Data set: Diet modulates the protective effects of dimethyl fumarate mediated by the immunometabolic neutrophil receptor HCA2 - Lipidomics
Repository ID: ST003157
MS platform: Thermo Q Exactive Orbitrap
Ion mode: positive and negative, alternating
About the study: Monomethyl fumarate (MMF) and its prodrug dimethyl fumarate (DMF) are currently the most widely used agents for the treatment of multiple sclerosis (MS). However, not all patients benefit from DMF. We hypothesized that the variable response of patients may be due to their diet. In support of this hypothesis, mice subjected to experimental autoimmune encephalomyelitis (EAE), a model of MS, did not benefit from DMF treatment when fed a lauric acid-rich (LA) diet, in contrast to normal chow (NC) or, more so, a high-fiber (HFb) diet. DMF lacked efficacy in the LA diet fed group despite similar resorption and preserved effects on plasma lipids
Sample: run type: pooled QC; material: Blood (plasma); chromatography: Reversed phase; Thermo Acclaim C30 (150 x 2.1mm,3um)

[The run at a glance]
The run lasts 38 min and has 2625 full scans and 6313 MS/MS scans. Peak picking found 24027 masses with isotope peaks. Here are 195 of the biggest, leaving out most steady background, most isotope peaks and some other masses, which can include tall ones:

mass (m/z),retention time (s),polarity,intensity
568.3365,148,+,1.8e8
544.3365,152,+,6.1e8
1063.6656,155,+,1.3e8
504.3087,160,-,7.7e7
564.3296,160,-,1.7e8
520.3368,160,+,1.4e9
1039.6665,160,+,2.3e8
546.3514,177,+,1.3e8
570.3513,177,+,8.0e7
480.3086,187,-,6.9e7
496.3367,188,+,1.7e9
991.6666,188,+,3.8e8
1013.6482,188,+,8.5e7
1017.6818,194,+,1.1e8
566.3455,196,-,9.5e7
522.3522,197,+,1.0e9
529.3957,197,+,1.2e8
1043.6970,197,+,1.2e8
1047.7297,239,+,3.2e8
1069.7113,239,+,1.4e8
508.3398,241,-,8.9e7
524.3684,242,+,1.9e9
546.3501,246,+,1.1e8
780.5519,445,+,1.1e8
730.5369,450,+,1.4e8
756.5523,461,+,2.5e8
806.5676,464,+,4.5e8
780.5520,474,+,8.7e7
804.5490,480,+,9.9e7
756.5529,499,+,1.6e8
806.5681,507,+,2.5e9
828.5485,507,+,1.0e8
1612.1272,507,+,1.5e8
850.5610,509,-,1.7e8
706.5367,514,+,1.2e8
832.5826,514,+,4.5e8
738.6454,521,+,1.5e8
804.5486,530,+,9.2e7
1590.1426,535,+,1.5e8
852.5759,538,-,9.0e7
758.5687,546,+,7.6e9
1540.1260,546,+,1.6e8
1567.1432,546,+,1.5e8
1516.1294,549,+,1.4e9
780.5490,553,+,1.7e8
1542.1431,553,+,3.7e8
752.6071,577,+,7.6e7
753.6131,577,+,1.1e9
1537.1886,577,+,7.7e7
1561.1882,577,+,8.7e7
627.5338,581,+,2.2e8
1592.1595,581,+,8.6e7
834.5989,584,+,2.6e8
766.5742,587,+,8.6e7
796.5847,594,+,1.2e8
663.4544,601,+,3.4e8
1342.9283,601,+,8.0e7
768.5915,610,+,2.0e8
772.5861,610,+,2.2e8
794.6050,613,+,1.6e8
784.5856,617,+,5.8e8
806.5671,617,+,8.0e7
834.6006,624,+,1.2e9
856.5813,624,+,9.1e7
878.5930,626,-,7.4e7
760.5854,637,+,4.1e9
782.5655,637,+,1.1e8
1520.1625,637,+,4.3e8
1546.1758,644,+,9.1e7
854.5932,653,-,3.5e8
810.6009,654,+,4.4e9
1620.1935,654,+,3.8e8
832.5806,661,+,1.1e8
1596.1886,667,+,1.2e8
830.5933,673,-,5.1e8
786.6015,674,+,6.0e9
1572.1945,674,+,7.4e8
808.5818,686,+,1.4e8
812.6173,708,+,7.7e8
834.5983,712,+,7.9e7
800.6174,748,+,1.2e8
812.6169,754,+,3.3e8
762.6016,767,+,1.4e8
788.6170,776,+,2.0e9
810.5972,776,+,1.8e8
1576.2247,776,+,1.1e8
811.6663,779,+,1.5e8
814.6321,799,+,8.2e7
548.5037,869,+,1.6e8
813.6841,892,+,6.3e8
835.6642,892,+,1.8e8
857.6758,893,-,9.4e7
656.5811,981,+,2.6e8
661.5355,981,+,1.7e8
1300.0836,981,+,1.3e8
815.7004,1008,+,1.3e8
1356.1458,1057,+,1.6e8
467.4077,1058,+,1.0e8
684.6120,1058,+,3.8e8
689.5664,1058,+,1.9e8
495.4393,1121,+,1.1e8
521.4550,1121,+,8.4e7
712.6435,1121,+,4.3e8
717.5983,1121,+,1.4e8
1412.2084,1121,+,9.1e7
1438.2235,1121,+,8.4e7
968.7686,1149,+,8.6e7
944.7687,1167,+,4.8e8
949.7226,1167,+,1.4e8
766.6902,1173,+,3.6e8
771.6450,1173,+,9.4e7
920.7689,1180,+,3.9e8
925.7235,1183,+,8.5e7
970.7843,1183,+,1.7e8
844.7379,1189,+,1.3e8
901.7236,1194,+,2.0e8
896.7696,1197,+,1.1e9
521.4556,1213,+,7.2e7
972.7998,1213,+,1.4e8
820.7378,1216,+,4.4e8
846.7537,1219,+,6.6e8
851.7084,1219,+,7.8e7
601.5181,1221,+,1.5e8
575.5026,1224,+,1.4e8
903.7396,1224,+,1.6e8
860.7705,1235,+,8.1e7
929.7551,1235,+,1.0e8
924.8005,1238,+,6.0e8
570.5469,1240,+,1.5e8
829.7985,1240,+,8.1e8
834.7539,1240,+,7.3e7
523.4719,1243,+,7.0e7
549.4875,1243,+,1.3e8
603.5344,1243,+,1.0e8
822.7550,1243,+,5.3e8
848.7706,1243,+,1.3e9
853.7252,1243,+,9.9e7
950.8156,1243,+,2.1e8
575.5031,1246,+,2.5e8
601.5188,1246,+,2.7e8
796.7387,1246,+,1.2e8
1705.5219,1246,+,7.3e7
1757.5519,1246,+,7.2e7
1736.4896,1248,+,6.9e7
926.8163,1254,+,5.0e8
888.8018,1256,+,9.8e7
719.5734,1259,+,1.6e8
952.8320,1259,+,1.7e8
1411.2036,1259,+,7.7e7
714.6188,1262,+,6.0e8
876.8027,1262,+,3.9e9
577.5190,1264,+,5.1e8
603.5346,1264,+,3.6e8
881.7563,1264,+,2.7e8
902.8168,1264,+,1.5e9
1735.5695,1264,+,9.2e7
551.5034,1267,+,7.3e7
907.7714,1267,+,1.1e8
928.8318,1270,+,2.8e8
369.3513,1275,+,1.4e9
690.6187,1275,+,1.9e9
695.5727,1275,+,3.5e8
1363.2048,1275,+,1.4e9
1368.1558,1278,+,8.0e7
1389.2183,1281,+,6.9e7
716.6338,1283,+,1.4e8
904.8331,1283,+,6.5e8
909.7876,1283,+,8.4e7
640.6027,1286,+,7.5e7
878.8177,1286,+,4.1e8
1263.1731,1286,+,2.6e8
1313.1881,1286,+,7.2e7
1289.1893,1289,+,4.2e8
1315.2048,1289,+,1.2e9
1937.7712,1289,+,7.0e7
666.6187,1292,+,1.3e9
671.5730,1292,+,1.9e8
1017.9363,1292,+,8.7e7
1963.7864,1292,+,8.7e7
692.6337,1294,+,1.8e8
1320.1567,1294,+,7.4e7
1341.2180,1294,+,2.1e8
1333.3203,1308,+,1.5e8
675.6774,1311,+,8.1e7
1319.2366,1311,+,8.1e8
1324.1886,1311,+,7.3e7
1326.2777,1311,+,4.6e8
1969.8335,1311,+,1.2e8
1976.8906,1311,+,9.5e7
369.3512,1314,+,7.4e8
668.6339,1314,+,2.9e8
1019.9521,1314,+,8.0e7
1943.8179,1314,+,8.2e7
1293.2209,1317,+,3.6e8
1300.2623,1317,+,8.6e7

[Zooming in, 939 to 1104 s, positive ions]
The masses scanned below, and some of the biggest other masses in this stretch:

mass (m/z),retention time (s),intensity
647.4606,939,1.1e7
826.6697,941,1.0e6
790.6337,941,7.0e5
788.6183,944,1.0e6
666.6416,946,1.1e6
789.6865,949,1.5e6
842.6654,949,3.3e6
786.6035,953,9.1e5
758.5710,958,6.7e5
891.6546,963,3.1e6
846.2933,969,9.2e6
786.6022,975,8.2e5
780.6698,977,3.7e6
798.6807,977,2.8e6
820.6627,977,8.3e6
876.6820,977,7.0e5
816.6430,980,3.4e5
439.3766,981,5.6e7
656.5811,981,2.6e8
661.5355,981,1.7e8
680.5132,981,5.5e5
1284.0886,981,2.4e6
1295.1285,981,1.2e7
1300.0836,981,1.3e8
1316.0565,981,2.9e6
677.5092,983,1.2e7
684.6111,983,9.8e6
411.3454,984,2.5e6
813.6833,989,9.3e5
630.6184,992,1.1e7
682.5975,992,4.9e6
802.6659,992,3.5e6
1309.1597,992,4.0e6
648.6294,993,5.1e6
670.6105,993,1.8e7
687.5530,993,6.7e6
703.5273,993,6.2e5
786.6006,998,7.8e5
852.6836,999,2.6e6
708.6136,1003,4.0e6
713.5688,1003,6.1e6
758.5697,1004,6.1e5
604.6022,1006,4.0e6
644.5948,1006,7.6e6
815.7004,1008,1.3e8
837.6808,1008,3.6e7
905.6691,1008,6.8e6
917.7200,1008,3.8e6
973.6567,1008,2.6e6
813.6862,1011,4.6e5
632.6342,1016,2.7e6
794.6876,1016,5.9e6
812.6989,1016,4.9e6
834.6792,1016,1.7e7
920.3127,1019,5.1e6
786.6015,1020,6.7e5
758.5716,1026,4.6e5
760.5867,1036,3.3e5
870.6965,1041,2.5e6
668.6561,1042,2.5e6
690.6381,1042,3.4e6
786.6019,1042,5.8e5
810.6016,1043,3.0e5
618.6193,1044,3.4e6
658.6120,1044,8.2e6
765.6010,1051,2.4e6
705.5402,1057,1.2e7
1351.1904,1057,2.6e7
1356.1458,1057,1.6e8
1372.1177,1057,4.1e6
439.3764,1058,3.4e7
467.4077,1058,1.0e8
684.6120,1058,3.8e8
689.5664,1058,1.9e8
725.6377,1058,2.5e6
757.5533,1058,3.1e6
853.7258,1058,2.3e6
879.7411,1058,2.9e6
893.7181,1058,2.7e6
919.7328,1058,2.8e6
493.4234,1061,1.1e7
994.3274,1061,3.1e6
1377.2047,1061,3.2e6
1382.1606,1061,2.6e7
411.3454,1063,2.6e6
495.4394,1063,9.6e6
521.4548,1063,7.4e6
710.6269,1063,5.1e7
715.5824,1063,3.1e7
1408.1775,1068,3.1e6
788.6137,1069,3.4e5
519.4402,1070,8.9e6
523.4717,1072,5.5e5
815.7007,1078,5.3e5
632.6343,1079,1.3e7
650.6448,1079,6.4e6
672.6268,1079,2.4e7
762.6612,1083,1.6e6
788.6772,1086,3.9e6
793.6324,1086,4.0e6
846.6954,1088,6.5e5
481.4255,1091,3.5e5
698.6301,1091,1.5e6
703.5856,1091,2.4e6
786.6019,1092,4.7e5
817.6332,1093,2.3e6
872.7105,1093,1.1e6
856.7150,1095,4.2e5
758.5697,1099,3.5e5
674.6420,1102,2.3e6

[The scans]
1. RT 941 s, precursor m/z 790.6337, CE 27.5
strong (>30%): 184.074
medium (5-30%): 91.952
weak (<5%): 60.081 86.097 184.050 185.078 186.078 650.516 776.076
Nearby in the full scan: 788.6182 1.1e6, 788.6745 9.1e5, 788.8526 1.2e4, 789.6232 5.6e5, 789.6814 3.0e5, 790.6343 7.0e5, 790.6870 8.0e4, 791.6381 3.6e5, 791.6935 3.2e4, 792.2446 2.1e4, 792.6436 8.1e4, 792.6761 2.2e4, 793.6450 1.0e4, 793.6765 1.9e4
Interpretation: [M+H]+ of PC 36:0, C44H88NO8P (rule-based lipid annotation).
Peaks:
184.074: C5H15NO4P+

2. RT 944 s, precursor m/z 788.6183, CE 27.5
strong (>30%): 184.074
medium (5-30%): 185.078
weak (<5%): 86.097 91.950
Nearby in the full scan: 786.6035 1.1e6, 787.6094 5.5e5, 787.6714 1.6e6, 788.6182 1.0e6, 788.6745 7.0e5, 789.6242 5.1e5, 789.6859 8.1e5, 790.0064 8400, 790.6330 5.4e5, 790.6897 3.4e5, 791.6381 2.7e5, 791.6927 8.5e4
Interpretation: Ion C44H87NO8P+, likely [M+H]+ of C44H86NO8P; structure open.
Peaks:
184.074: C5H15NO4P+

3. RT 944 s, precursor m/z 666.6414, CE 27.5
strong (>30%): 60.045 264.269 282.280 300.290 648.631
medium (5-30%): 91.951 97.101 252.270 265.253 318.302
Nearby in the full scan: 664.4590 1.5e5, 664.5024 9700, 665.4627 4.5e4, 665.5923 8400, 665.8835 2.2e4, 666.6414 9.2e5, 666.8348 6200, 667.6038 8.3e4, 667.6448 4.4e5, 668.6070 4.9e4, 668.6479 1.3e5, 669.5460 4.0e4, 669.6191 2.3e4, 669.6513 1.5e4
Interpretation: Ion C42H84NO4+, likely [M+H]+ of C42H83NO4; structure open. Class: Sphingolipids.
Peaks:
648.631: C42H82NO3+
318.302: C18H40NO3+
300.290: C18H38NO2+
282.280: C18H36NO+
265.253: C18H33O+
264.269: C18H34N+
252.270: C17H34N+
97.101: C7H13+
60.045: C2H6NO+

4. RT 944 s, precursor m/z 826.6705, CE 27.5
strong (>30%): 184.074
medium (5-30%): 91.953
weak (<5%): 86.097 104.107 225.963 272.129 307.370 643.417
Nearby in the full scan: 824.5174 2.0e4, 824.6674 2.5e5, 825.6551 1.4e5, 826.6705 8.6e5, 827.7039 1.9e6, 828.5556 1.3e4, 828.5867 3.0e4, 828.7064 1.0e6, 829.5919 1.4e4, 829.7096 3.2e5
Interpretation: [M+H]+ of PC O-40:3, C48H92NO7P (rule-based lipid annotation).
Peaks:
184.074: C5H15NO4P+
86.097: C5H12N+

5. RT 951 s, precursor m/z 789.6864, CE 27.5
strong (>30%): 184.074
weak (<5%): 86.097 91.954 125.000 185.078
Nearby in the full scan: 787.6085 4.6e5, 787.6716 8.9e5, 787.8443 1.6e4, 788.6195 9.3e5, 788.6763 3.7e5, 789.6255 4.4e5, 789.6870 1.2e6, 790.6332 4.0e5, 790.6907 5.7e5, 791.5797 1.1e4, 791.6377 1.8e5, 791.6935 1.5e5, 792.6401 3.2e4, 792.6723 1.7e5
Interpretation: Fragments are those of a sphingomyelin. Mass fits SM 40:0;O2, C45H93N2O6P, as [M+H]+.
Peaks:
184.074: C5H15NO4P+

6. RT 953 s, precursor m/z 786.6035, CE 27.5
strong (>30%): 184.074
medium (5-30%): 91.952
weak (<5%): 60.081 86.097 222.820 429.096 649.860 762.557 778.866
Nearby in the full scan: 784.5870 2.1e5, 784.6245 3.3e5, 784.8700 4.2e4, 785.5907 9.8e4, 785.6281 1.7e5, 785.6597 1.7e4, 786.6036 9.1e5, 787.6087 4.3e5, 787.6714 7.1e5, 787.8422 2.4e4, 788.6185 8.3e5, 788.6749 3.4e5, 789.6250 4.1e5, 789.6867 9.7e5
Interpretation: [M+H]+ of PC 36:2, C44H84NO8P (rule-based lipid annotation).
Peaks:
184.074: C5H15NO4P+

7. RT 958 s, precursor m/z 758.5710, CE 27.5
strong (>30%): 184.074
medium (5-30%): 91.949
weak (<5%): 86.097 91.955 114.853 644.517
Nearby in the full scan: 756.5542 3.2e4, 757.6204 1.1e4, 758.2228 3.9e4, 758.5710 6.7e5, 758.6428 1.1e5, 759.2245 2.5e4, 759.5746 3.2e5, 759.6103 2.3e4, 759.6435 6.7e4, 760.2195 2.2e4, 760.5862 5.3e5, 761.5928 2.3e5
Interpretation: PC 34:2, C42H80NO8P, [M+H]+; phosphatidylcholine by its class-specific fragments.
Peaks:
184.074: C5H15NO4P+

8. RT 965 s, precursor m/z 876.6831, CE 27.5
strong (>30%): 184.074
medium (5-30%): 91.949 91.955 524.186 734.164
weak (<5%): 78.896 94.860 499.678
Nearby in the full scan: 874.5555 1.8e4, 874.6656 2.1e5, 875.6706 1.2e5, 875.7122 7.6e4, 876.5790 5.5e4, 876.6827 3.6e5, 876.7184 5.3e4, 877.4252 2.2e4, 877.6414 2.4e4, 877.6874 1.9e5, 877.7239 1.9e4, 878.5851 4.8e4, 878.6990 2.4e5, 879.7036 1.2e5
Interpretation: Level 3: PC O-44:6 | C52H94NO7P | [M+H]+.
Peaks:
184.074: C5H15NO4P+

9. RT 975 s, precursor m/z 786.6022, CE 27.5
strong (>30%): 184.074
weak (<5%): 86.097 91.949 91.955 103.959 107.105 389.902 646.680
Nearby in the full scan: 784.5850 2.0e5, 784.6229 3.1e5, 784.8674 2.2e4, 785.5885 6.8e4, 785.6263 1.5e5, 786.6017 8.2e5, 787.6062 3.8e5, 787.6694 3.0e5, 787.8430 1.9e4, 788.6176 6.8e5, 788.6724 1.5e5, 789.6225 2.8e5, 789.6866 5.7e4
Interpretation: Lipid: PC 36:2 (C44H84NO8P, [M+H]+). Only the total of carbons and double bonds is known.
Peaks:
184.074: C5H15NO4P+

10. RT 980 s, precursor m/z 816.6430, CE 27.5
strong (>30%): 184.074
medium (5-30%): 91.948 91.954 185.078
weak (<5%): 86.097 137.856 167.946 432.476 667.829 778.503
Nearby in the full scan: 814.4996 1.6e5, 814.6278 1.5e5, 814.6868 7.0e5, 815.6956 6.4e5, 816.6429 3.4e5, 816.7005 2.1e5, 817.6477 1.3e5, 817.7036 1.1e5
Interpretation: PC 38:1, C46H90NO8P, [M+H]+; phosphatidylcholine by its class-specific fragments.
Peaks:
184.074: C5H15NO4P+
86.097: C5H12N+

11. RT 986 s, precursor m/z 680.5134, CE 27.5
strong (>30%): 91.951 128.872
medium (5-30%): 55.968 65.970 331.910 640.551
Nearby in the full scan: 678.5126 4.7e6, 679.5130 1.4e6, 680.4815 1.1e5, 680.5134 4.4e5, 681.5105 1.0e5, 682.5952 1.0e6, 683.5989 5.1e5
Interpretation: Reads as inorganic or metal-containing ion.

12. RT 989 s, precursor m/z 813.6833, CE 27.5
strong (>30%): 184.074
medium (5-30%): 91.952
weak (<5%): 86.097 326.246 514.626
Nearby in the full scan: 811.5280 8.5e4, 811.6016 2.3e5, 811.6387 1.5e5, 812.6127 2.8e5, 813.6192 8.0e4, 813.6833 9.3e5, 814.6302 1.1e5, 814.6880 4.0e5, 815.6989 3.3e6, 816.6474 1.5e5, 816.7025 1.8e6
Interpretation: SM 42:2;O2, C47H93N2O6P, [M+H]+; sphingomyelin by its class-specific fragments.
Peaks:
184.074: C5H15NO4P+
86.097: C5H12N+

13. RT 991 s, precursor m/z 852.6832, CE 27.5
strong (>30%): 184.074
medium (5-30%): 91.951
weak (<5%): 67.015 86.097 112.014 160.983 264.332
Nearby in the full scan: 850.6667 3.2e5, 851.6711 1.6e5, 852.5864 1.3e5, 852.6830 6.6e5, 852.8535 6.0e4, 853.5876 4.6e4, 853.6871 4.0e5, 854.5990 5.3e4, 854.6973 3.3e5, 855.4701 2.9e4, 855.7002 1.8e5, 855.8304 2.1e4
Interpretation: [M+H]+ of PC O-42:4, C50H94NO7P (rule-based lipid annotation).
Peaks:
184.074: C5H15NO4P+

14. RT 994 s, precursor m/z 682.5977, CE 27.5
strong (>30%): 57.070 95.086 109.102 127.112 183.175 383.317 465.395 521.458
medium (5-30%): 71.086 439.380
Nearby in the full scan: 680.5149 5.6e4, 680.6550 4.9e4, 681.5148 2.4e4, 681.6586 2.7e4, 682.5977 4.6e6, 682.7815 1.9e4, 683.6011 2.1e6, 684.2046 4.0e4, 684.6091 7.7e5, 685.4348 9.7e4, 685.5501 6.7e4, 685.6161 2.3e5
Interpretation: Lipid: TG 38:1 (C41H76O6, [M+NH4]+). Sum composition; the individual chains are not resolved.
Peaks:
521.458: C33H61O4+
465.395: C29H53O4+
439.380: C27H51O4+
383.317: C23H43O4+
183.175: C12H23O+
127.112: C8H15O+
109.102: C8H13+
95.086: C7H11+
71.086: C5H11+
57.070: C4H9+

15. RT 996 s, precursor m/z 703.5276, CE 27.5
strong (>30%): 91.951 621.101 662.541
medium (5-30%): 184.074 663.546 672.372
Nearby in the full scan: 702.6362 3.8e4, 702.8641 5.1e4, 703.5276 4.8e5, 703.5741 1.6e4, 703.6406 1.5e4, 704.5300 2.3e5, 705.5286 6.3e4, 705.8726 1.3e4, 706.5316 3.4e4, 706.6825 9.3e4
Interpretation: Elutes with scan 14, and the two masses fit one molecule, C41H76O6, as [M+NH4]+ there and [M+K]+ here. That would make the ion C41H76KO6+.

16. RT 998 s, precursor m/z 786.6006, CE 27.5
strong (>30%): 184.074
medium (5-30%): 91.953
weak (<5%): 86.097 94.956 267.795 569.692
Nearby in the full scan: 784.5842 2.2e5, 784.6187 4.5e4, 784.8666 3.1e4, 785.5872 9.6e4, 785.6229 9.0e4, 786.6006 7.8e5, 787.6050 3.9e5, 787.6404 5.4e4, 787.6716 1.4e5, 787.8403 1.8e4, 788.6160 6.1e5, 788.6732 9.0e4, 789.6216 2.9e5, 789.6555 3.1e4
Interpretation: Fragments are those of a phosphatidylcholine. Mass fits PC 36:2, C44H84NO8P, as [M+H]+. Sum composition; the individual chains are not resolved.
Peaks:
184.074: C5H15NO4P+

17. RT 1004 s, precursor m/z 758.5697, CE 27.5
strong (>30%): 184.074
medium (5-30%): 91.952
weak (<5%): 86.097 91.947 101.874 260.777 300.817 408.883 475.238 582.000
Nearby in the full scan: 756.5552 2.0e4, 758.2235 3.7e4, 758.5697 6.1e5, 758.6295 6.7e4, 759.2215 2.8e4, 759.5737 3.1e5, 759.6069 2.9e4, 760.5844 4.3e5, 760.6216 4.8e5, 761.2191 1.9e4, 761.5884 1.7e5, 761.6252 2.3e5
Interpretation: phosphatidylcholine; PC 34:2; C42H80NO8P; [M+H]+.
Peaks:
184.074: C5H15NO4P+

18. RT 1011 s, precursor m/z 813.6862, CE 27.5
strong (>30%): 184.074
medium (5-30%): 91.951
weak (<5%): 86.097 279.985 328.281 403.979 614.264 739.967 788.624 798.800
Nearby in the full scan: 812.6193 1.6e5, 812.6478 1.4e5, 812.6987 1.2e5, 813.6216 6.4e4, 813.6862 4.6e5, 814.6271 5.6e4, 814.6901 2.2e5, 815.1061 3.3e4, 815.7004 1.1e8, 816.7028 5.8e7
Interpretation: [M+H]+ of SM 42:2;O2, C47H93N2O6P (rule-based lipid annotation).
Peaks:
184.074: C5H15NO4P+

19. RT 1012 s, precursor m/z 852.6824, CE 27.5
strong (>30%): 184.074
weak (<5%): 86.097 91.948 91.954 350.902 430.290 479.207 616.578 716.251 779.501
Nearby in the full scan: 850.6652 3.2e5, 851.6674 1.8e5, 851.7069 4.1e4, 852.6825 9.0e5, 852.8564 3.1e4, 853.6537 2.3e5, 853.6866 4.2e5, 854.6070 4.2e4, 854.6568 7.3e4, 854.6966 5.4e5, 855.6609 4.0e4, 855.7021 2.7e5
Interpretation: ether phosphatidylcholine; PC O-42:4; C50H94NO7P; [M+H]+.
Peaks:
184.074: C5H15NO4P+
86.097: C5H12N+

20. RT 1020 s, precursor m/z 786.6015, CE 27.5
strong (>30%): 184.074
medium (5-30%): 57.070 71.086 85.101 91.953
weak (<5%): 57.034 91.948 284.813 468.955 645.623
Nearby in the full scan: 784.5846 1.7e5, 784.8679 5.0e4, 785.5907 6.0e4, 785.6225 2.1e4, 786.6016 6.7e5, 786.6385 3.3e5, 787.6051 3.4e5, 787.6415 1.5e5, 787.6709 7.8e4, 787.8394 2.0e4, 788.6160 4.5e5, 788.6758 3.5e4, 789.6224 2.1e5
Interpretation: Lipid: PC 36:2 (C44H84NO8P, [M+H]+).
Peaks:
184.074: C5H15NO4P+
85.101: C6H13+
71.086: C5H11+
57.070: C4H9+

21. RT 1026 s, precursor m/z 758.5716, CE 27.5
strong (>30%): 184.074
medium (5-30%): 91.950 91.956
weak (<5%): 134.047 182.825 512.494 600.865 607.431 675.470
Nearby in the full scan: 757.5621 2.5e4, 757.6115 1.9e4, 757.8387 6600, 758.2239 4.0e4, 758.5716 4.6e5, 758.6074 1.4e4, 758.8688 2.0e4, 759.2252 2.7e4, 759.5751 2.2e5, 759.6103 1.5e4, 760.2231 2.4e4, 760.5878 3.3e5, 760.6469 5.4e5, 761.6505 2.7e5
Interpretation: phosphatidylcholine; PC 34:2; C42H80NO8P; [M+H]+.
Peaks:
184.074: C5H15NO4P+

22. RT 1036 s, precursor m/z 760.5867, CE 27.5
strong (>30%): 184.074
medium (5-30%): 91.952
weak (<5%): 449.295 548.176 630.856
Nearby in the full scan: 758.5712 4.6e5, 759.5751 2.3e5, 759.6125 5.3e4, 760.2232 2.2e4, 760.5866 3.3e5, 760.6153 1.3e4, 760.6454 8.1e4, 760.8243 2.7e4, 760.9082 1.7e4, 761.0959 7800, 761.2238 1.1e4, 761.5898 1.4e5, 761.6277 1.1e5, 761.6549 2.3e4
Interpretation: [M+H]+ of PC 34:1, C42H82NO8P (rule-based lipid annotation).
Peaks:
184.074: C5H15NO4P+

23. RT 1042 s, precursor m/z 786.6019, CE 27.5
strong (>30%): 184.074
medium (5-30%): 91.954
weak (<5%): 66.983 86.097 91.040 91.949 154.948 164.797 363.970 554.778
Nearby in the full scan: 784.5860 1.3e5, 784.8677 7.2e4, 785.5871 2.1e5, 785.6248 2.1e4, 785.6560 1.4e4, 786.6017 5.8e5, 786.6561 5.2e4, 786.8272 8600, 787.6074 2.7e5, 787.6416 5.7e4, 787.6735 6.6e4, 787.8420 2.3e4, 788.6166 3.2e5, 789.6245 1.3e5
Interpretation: Fragments are those of a phosphatidylcholine. Mass fits PC 36:2, C44H84NO8P, as [M+H]+.
Peaks:
184.074: C5H15NO4P+
86.097: C5H12N+

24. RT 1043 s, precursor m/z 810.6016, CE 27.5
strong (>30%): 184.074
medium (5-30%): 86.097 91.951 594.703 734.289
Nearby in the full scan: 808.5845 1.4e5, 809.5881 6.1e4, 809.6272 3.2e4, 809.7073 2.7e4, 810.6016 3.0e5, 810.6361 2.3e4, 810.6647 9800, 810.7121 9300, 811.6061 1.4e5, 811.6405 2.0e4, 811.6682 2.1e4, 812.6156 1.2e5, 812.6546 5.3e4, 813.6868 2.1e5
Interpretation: [M+H]+ of PC 38:4, C46H84NO8P (rule-based lipid annotation).
Peaks:
184.074: C5H15NO4P+
86.097: C5H12N+

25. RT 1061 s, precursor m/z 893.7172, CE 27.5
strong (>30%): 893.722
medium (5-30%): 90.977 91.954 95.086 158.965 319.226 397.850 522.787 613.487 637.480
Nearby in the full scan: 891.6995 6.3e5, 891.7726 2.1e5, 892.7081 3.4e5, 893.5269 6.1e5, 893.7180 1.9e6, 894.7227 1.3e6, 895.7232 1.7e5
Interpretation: Ion formula probably C55H98NaO7+.
Peaks:
893.722: C55H98NaO7+ (precursor)
637.480: C39H66NaO5+
613.487: C39H65O5+
95.086: C7H11+

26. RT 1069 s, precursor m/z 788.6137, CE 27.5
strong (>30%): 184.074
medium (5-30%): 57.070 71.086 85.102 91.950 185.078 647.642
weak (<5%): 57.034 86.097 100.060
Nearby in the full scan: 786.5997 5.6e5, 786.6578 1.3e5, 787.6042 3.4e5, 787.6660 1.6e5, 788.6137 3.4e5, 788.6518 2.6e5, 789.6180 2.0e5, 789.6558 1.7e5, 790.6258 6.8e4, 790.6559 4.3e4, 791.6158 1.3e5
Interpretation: Lipid: PC 36:1 (C44H86NO8P, [M+H]+).
Peaks:
184.074: C5H15NO4P+
86.097: C5H12N+
85.102: C6H13+
71.086: C5H11+
57.070: C4H9+
57.034: C3H5O+

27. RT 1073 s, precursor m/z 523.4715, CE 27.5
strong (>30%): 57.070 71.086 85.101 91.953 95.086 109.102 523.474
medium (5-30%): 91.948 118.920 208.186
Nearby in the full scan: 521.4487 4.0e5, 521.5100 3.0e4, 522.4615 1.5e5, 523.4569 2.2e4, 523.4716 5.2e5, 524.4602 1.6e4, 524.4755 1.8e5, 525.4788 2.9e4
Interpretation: Ranked ion formulas (unconfirmed): C33H63O4+ 0.74. The first would be C33H62O4 as [M+H]+. If C33H63O4+: peaks explained: 109.102 C8H13+, 95.086 C7H11+, 85.101 C6H13+, 71.086 C5H11+, 57.070 C4H9+. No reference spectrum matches.

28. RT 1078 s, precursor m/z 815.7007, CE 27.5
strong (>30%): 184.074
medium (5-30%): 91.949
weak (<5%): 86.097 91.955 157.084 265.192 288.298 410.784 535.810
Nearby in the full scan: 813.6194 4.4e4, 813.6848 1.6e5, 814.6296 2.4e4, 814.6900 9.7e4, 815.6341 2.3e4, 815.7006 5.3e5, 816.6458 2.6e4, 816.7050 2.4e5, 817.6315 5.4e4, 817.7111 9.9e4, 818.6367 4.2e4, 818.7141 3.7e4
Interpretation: Lipid: SM 42:1;O2 (C47H95N2O6P, [M+H]+). Only the total of carbons and double bonds is known.
Peaks:
184.074: C5H15NO4P+

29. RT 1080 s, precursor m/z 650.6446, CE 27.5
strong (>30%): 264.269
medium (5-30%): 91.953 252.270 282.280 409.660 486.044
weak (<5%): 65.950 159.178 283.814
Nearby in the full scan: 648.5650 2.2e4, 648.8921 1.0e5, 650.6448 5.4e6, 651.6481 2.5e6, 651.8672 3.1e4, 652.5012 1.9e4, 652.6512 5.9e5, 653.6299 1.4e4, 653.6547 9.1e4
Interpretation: Level 3: Cer 18:1;O2/24:0 | C42H83NO3 | [M+H]+.
Peaks:
282.280: C18H36NO+
264.269: C18H34N+
252.270: C17H34N+

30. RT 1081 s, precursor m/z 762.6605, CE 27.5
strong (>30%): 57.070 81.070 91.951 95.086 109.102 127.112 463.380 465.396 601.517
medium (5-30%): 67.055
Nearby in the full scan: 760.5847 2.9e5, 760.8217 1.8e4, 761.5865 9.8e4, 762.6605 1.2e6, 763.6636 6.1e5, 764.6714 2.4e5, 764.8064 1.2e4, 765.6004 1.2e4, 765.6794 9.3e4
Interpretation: [M+NH4]+ of TG 44:3, C47H84O6 (rule-based lipid annotation).
Peaks:
601.517: C39H69O4+
465.396: C29H53O4+
463.380: C29H51O4+
127.112: C8H15O+
109.102: C8H13+
95.086: C7H11+
81.070: C6H9+
67.055: C5H7+
57.070: C4H9+

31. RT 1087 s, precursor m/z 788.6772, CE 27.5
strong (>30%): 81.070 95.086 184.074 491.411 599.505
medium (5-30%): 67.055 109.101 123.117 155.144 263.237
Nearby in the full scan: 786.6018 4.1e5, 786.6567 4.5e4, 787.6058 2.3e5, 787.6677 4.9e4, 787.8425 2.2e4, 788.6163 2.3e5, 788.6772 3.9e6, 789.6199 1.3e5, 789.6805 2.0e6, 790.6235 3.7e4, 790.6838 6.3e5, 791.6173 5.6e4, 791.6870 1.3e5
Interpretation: triacylglycerol; TG 46:4; C49H86O6; [M+NH4]+. Sum composition; the individual chains are not resolved.
Peaks:
599.505: C39H67O4+
491.411: C31H55O4+
263.237: C18H31O+
155.144: C10H19O+
123.117: C9H15+
109.101: C8H13+
95.086: C7H11+
81.070: C6H9+
67.055: C5H7+

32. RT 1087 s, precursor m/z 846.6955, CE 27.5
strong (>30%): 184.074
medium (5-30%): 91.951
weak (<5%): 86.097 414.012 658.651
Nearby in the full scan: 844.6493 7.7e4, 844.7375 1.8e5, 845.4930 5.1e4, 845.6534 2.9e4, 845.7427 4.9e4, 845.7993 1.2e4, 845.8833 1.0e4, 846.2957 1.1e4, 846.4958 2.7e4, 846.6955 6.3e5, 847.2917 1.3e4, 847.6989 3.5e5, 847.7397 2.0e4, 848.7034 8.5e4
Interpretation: PC 40:0, C48H96NO8P, [M+H]+; phosphatidylcholine by its class-specific fragments.
Peaks:
184.074: C5H15NO4P+

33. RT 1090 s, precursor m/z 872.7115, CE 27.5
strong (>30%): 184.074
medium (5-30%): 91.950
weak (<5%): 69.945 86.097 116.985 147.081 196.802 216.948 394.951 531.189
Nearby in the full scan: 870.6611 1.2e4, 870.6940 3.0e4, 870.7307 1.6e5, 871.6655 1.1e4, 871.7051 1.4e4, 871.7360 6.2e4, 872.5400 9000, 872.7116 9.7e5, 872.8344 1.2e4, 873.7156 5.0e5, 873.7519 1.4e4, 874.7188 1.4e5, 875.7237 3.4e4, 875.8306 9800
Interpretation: Lipid: PC 42:1 (C50H98NO8P, [M+H]+).
Peaks:
184.074: C5H15NO4P+

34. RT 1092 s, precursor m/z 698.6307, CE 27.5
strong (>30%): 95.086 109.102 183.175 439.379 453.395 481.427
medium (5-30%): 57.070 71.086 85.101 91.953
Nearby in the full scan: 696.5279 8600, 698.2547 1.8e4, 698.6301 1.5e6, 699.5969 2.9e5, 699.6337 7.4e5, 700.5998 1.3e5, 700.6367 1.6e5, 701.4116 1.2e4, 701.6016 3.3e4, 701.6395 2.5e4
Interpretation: [M+NH4]+ of TG 39:0, C42H80O6 (rule-based lipid annotation).
Peaks:
481.427: C30H57O4+
453.395: C28H53O4+
439.379: C27H51O4+
183.175: C12H23O+
109.102: C8H13+
95.086: C7H11+
85.101: C6H13+
71.086: C5H11+
57.070: C4H9+

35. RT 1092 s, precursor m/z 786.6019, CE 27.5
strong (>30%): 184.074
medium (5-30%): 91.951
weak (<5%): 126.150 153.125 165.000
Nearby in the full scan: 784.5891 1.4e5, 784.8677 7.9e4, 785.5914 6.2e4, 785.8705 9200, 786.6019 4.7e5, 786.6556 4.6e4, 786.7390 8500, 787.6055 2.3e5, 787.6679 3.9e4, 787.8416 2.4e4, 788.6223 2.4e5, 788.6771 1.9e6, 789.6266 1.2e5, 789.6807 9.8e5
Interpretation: Lipid: PC 36:2 (C44H84NO8P, [M+H]+). Sum composition; the individual chains are not resolved.
Peaks:
184.074: C5H15NO4P+

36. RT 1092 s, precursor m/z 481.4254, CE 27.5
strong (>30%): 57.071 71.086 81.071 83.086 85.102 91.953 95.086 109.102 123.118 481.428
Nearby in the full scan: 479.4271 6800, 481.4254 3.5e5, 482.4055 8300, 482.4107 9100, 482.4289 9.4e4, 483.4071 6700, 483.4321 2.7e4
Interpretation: Appears at about the same time as scan 34, which has this ion among its fragments, so it may be a piece broken off in the ion source. Going by this scan only: Ion formula C30H57O4+; adduct and structure open. Class: Glycerolipids.
Peaks:
481.428: C30H57O4+ (precursor)
123.118: C9H15+
109.102: C8H13+
95.086: C7H11+
85.102: C6H13+
83.086: C6H11+
81.071: C6H9+
71.086: C5H11+
57.071: C4H9+

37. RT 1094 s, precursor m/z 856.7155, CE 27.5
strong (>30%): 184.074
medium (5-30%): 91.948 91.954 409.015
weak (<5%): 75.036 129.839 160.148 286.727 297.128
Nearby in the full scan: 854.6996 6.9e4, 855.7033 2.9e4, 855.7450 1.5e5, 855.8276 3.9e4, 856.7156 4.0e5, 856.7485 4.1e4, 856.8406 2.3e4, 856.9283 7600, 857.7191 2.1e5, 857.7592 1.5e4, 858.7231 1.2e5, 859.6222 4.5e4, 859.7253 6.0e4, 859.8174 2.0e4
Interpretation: ether phosphatidylcholine; PC O-42:2; C50H98NO7P; [M+H]+. Only the total of carbons and double bonds is known.
Peaks:
184.074: C5H15NO4P+

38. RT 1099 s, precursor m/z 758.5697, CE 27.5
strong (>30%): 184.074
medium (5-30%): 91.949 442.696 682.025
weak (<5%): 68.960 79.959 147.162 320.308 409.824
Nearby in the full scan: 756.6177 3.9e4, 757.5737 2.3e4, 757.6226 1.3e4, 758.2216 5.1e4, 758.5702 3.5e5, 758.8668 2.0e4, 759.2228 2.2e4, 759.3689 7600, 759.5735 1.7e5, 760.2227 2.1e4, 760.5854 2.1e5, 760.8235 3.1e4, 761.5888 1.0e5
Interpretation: [M+H]+ of PC 34:2, C42H80NO8P (rule-based lipid annotation).
Peaks:
184.074: C5H15NO4P+

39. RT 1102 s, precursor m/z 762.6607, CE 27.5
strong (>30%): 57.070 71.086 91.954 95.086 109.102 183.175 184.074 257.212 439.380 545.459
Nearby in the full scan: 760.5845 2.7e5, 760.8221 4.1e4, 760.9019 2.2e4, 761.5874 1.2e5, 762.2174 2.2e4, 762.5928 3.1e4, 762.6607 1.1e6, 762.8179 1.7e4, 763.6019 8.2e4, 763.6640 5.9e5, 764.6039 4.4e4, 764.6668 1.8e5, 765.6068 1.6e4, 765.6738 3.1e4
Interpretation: triacylglycerol; TG 44:3; C47H84O6; [M+NH4]+.
Peaks:
545.459: C35H61O4+
439.380: C27H51O4+
257.212: C15H29O3+
183.175: C12H23O+
109.102: C8H13+
95.086: C7H11+
71.086: C5H11+
57.070: C4H9+

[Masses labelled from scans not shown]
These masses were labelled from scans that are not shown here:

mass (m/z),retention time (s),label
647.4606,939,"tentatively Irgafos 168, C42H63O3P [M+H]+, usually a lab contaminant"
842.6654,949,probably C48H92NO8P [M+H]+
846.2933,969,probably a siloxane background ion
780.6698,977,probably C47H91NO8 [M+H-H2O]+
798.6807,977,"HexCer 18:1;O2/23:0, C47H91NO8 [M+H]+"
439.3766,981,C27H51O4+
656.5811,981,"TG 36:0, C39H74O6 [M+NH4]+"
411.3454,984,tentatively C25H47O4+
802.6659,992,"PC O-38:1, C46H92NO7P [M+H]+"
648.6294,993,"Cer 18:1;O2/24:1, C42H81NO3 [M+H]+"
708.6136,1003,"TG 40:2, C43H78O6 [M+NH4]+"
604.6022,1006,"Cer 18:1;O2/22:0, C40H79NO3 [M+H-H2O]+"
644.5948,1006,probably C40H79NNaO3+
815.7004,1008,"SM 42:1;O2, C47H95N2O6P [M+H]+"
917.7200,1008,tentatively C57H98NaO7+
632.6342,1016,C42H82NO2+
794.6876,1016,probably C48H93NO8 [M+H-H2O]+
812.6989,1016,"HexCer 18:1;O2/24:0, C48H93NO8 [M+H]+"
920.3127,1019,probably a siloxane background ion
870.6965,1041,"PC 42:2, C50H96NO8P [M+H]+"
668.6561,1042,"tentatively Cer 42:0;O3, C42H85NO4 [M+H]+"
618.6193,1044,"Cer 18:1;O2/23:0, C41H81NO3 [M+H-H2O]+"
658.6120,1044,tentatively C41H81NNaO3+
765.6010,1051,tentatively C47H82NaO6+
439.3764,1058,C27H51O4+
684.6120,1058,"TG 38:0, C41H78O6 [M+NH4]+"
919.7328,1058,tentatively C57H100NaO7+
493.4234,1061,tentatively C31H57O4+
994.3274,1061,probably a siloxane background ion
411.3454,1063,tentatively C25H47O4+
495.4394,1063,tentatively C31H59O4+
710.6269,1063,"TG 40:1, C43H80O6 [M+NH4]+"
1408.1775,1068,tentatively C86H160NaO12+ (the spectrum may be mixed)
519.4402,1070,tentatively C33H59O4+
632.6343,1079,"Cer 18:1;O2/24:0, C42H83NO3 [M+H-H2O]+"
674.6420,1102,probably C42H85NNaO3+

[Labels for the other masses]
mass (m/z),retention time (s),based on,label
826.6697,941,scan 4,"PC O-40:3, C48H92NO7P [M+H]+"
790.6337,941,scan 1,"PC 36:0, C44H88NO8P [M+H]+"
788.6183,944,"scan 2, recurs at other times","probably C44H86NO8P [M+H]+ (perhaps background, or a peak's tail)"
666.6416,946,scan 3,probably C42H83NO4 [M+H]+
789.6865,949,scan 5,"SM 40:0;O2, C45H93N2O6P [M+H]+"
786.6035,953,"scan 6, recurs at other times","PC 36:2, C44H84NO8P [M+H]+ (perhaps background, or a peak's tail)"
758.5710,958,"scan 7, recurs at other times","PC 34:2, C42H80NO8P [M+H]+ (perhaps background, or a peak's tail)"
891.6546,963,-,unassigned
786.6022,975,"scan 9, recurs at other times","PC 36:2, C44H84NO8P [M+H]+ (perhaps background, or a peak's tail)"
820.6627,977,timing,probably [M+Na]+ of the molecule that gives 798.6807 (HexCer 18:1;O2/23:0)
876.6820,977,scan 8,"PC O-44:6, C52H94NO7P [M+H]+"
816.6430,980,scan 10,"PC 38:1, C46H90NO8P [M+H]+"
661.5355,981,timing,probably [M+Na]+ of the molecule that gives 656.5811 (TG 36:0)
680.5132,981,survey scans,probably an isotope peak of 677.5092
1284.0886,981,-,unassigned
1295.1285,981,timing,probably [2M+NH4]+ of the molecule that gives 656.5811 (TG 36:0)
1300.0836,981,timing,probably [2M+Na]+ of the molecule that gives 656.5811 (TG 36:0)
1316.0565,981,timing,probably [2M+K]+ of the molecule that gives 656.5811 (TG 36:0)
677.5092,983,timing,probably [M+K]+ of the molecule that gives 656.5811 (TG 36:0)
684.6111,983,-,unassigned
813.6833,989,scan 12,"SM 42:2;O2, C47H93N2O6P [M+H]+"
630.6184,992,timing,probably [M+H-H2O]+ of the molecule that gives 648.6294 (Cer 18:1;O2/24:1)
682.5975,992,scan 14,"TG 38:1, C41H76O6 [M+NH4]+"
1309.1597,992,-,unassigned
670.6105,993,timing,probably [M+Na]+ of the molecule that gives 648.6294 (Cer 18:1;O2/24:1)
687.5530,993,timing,probably [M+Na]+ of the molecule that gives 682.5975 (TG 38:1)
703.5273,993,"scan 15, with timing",probably [M+K]+ of the molecule that gives 682.5975 (TG 38:1)
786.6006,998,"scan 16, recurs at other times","PC 36:2, C44H84NO8P [M+H]+ (perhaps background, or a peak's tail)"
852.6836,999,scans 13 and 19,"PC O-42:4, C50H94NO7P [M+H]+"
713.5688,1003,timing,probably [M+Na]+ of the molecule that gives 708.6136 (TG 40:2)
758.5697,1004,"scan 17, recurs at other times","PC 34:2, C42H80NO8P [M+H]+ (perhaps background, or a peak's tail)"
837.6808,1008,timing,probably [M+Na]+ of the molecule that gives 815.7004 (SM 42:1;O2)
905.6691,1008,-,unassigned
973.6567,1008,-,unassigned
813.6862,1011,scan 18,"SM 42:2;O2, C47H93N2O6P [M+H]+"
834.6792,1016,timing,probably [M+Na]+ of the molecule that gives 812.6989 (HexCer 18:1;O2/24:0)
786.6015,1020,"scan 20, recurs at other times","PC 36:2, C44H84NO8P [M+H]+ (perhaps background, or a peak's tail)"
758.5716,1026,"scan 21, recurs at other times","PC 34:2, C42H80NO8P [M+H]+ (perhaps background, or a peak's tail)"
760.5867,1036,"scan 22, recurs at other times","PC 34:1, C42H82NO8P [M+H]+ (perhaps background, or a peak's tail)"
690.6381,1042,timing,probably [M+Na]+ of the molecule that gives 668.6561 (tentatively Cer 42:0;O3)
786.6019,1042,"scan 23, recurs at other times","PC 36:2, C44H84NO8P [M+H]+ (perhaps background, or a peak's tail)"
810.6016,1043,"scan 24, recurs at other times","PC 38:4, C46H84NO8P [M+H]+ (perhaps background, or a peak's tail)"
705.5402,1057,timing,probably [M+K]+ of the molecule that gives 684.6120 (TG 38:0)
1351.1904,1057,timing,probably [2M+NH4]+ of the molecule that gives 684.6120 (TG 38:0)
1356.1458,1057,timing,probably [2M+Na]+ of the molecule that gives 684.6120 (TG 38:0)
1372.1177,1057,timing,probably [2M+K]+ of the molecule that gives 684.6120 (TG 38:0)
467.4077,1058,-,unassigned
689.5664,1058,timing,probably [M+Na]+ of the molecule that gives 684.6120 (TG 38:0)
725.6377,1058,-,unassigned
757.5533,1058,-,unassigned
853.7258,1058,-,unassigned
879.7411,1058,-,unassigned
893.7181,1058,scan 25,tentatively C55H98NaO7+
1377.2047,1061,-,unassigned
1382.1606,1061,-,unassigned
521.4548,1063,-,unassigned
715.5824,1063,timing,probably [M+Na]+ of the molecule that gives 710.6269 (TG 40:1)
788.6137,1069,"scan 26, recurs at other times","PC 36:1, C44H86NO8P [M+H]+ (perhaps background, or a peak's tail)"
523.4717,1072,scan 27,unassigned
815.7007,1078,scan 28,"SM 42:1;O2, C47H95N2O6P [M+H]+"
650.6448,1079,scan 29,"Cer 18:1;O2/24:0, C42H83NO3 [M+H]+"
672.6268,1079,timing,probably [M+Na]+ of the molecule that gives 650.6448 (Cer 18:1;O2/24:0)
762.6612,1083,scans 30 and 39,"TG 44:3, C47H84O6 [M+NH4]+"
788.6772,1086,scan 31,"TG 46:4, C49H86O6 [M+NH4]+"
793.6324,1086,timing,probably [M+Na]+ of the molecule that gives 788.6772 (TG 46:4)
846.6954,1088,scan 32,"PC 40:0, C48H96NO8P [M+H]+"
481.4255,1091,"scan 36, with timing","C30H57O4+, probably an in-source fragment of the molecule that gives 698.6301 (TG 39:0)"
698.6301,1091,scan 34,"TG 39:0, C42H80O6 [M+NH4]+"
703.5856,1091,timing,probably [M+Na]+ of the molecule that gives 698.6301 (TG 39:0)
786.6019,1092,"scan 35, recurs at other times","PC 36:2, C44H84NO8P [M+H]+ (perhaps background, or a peak's tail)"
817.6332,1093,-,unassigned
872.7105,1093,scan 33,"PC 42:1, C50H98NO8P [M+H]+"
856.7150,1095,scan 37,"PC O-42:2, C50H98NO7P [M+H]+"
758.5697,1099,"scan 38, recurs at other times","PC 34:2, C42H80NO8P [M+H]+ (perhaps background, or a peak's tail)"

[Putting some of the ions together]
- At 977 s, 2 masses probably come from one molecule, HexCer 18:1;O2/23:0 (C47H91NO8): 798.6807 [M+H]+ and 820.6627 [M+Na]+.
- At 981 s, 6 masses probably come from one molecule, TG 36:0 (C39H74O6): 656.5811 [M+NH4]+, 661.5355 [M+Na]+, 677.5092 [M+K]+, 1300.0836 [2M+Na]+, 1295.1285 [2M+NH4]+ and 1316.0565 [2M+K]+.
- At 992 s, 3 masses probably come from one molecule, TG 38:1 (C41H76O6): 682.5975 [M+NH4]+, 687.5530 [M+Na]+ and 703.5273 [M+K]+.
- At 993 s, 3 masses probably come from one molecule, Cer 18:1;O2/24:1 (C42H81NO3): 648.6294 [M+H]+, 670.6105 [M+Na]+ and 630.6184 [M+H-H2O]+.
- At 1003 s, 2 masses probably come from one molecule, TG 40:2 (C43H78O6): 708.6136 [M+NH4]+ and 713.5688 [M+Na]+.
- At 1008 s, 2 masses probably come from one molecule, SM 42:1;O2 (C47H95N2O6P): 815.7004 [M+H]+ and 837.6808 [M+Na]+.
- At 1016 s, 2 masses probably come from one molecule, HexCer 18:1;O2/24:0 (C48H93NO8): 812.6989 [M+H]+ and 834.6792 [M+Na]+.
- At 1042 s, 2 masses probably come from one molecule, tentatively Cer 42:0;O3 (C42H85NO4): 668.6561 [M+H]+ and 690.6381 [M+Na]+.
- At 1058 s, 6 masses probably come from one molecule, TG 38:0 (C41H78O6): 684.6120 [M+NH4]+, 689.5664 [M+Na]+, 705.5402 [M+K]+, 1356.1458 [2M+Na]+, 1351.1904 [2M+NH4]+ and 1372.1177 [2M+K]+.
- At 1063 s, 2 masses probably come from one molecule, TG 40:1 (C43H80O6): 710.6269 [M+NH4]+ and 715.5824 [M+Na]+.
- At 1079 s, 2 masses probably come from one molecule, Cer 18:1;O2/24:0 (C42H83NO3): 650.6448 [M+H]+ and 672.6268 [M+Na]+.
- At 1086 s, 2 masses probably come from one molecule, TG 46:4 (C49H86O6): 788.6772 [M+NH4]+ and 793.6324 [M+Na]+.
- At 1091 s, 3 masses probably come from one molecule, TG 39:0 (C42H80O6): 698.6301 [M+NH4]+, 703.5856 [M+Na]+ and 481.4255 fragment.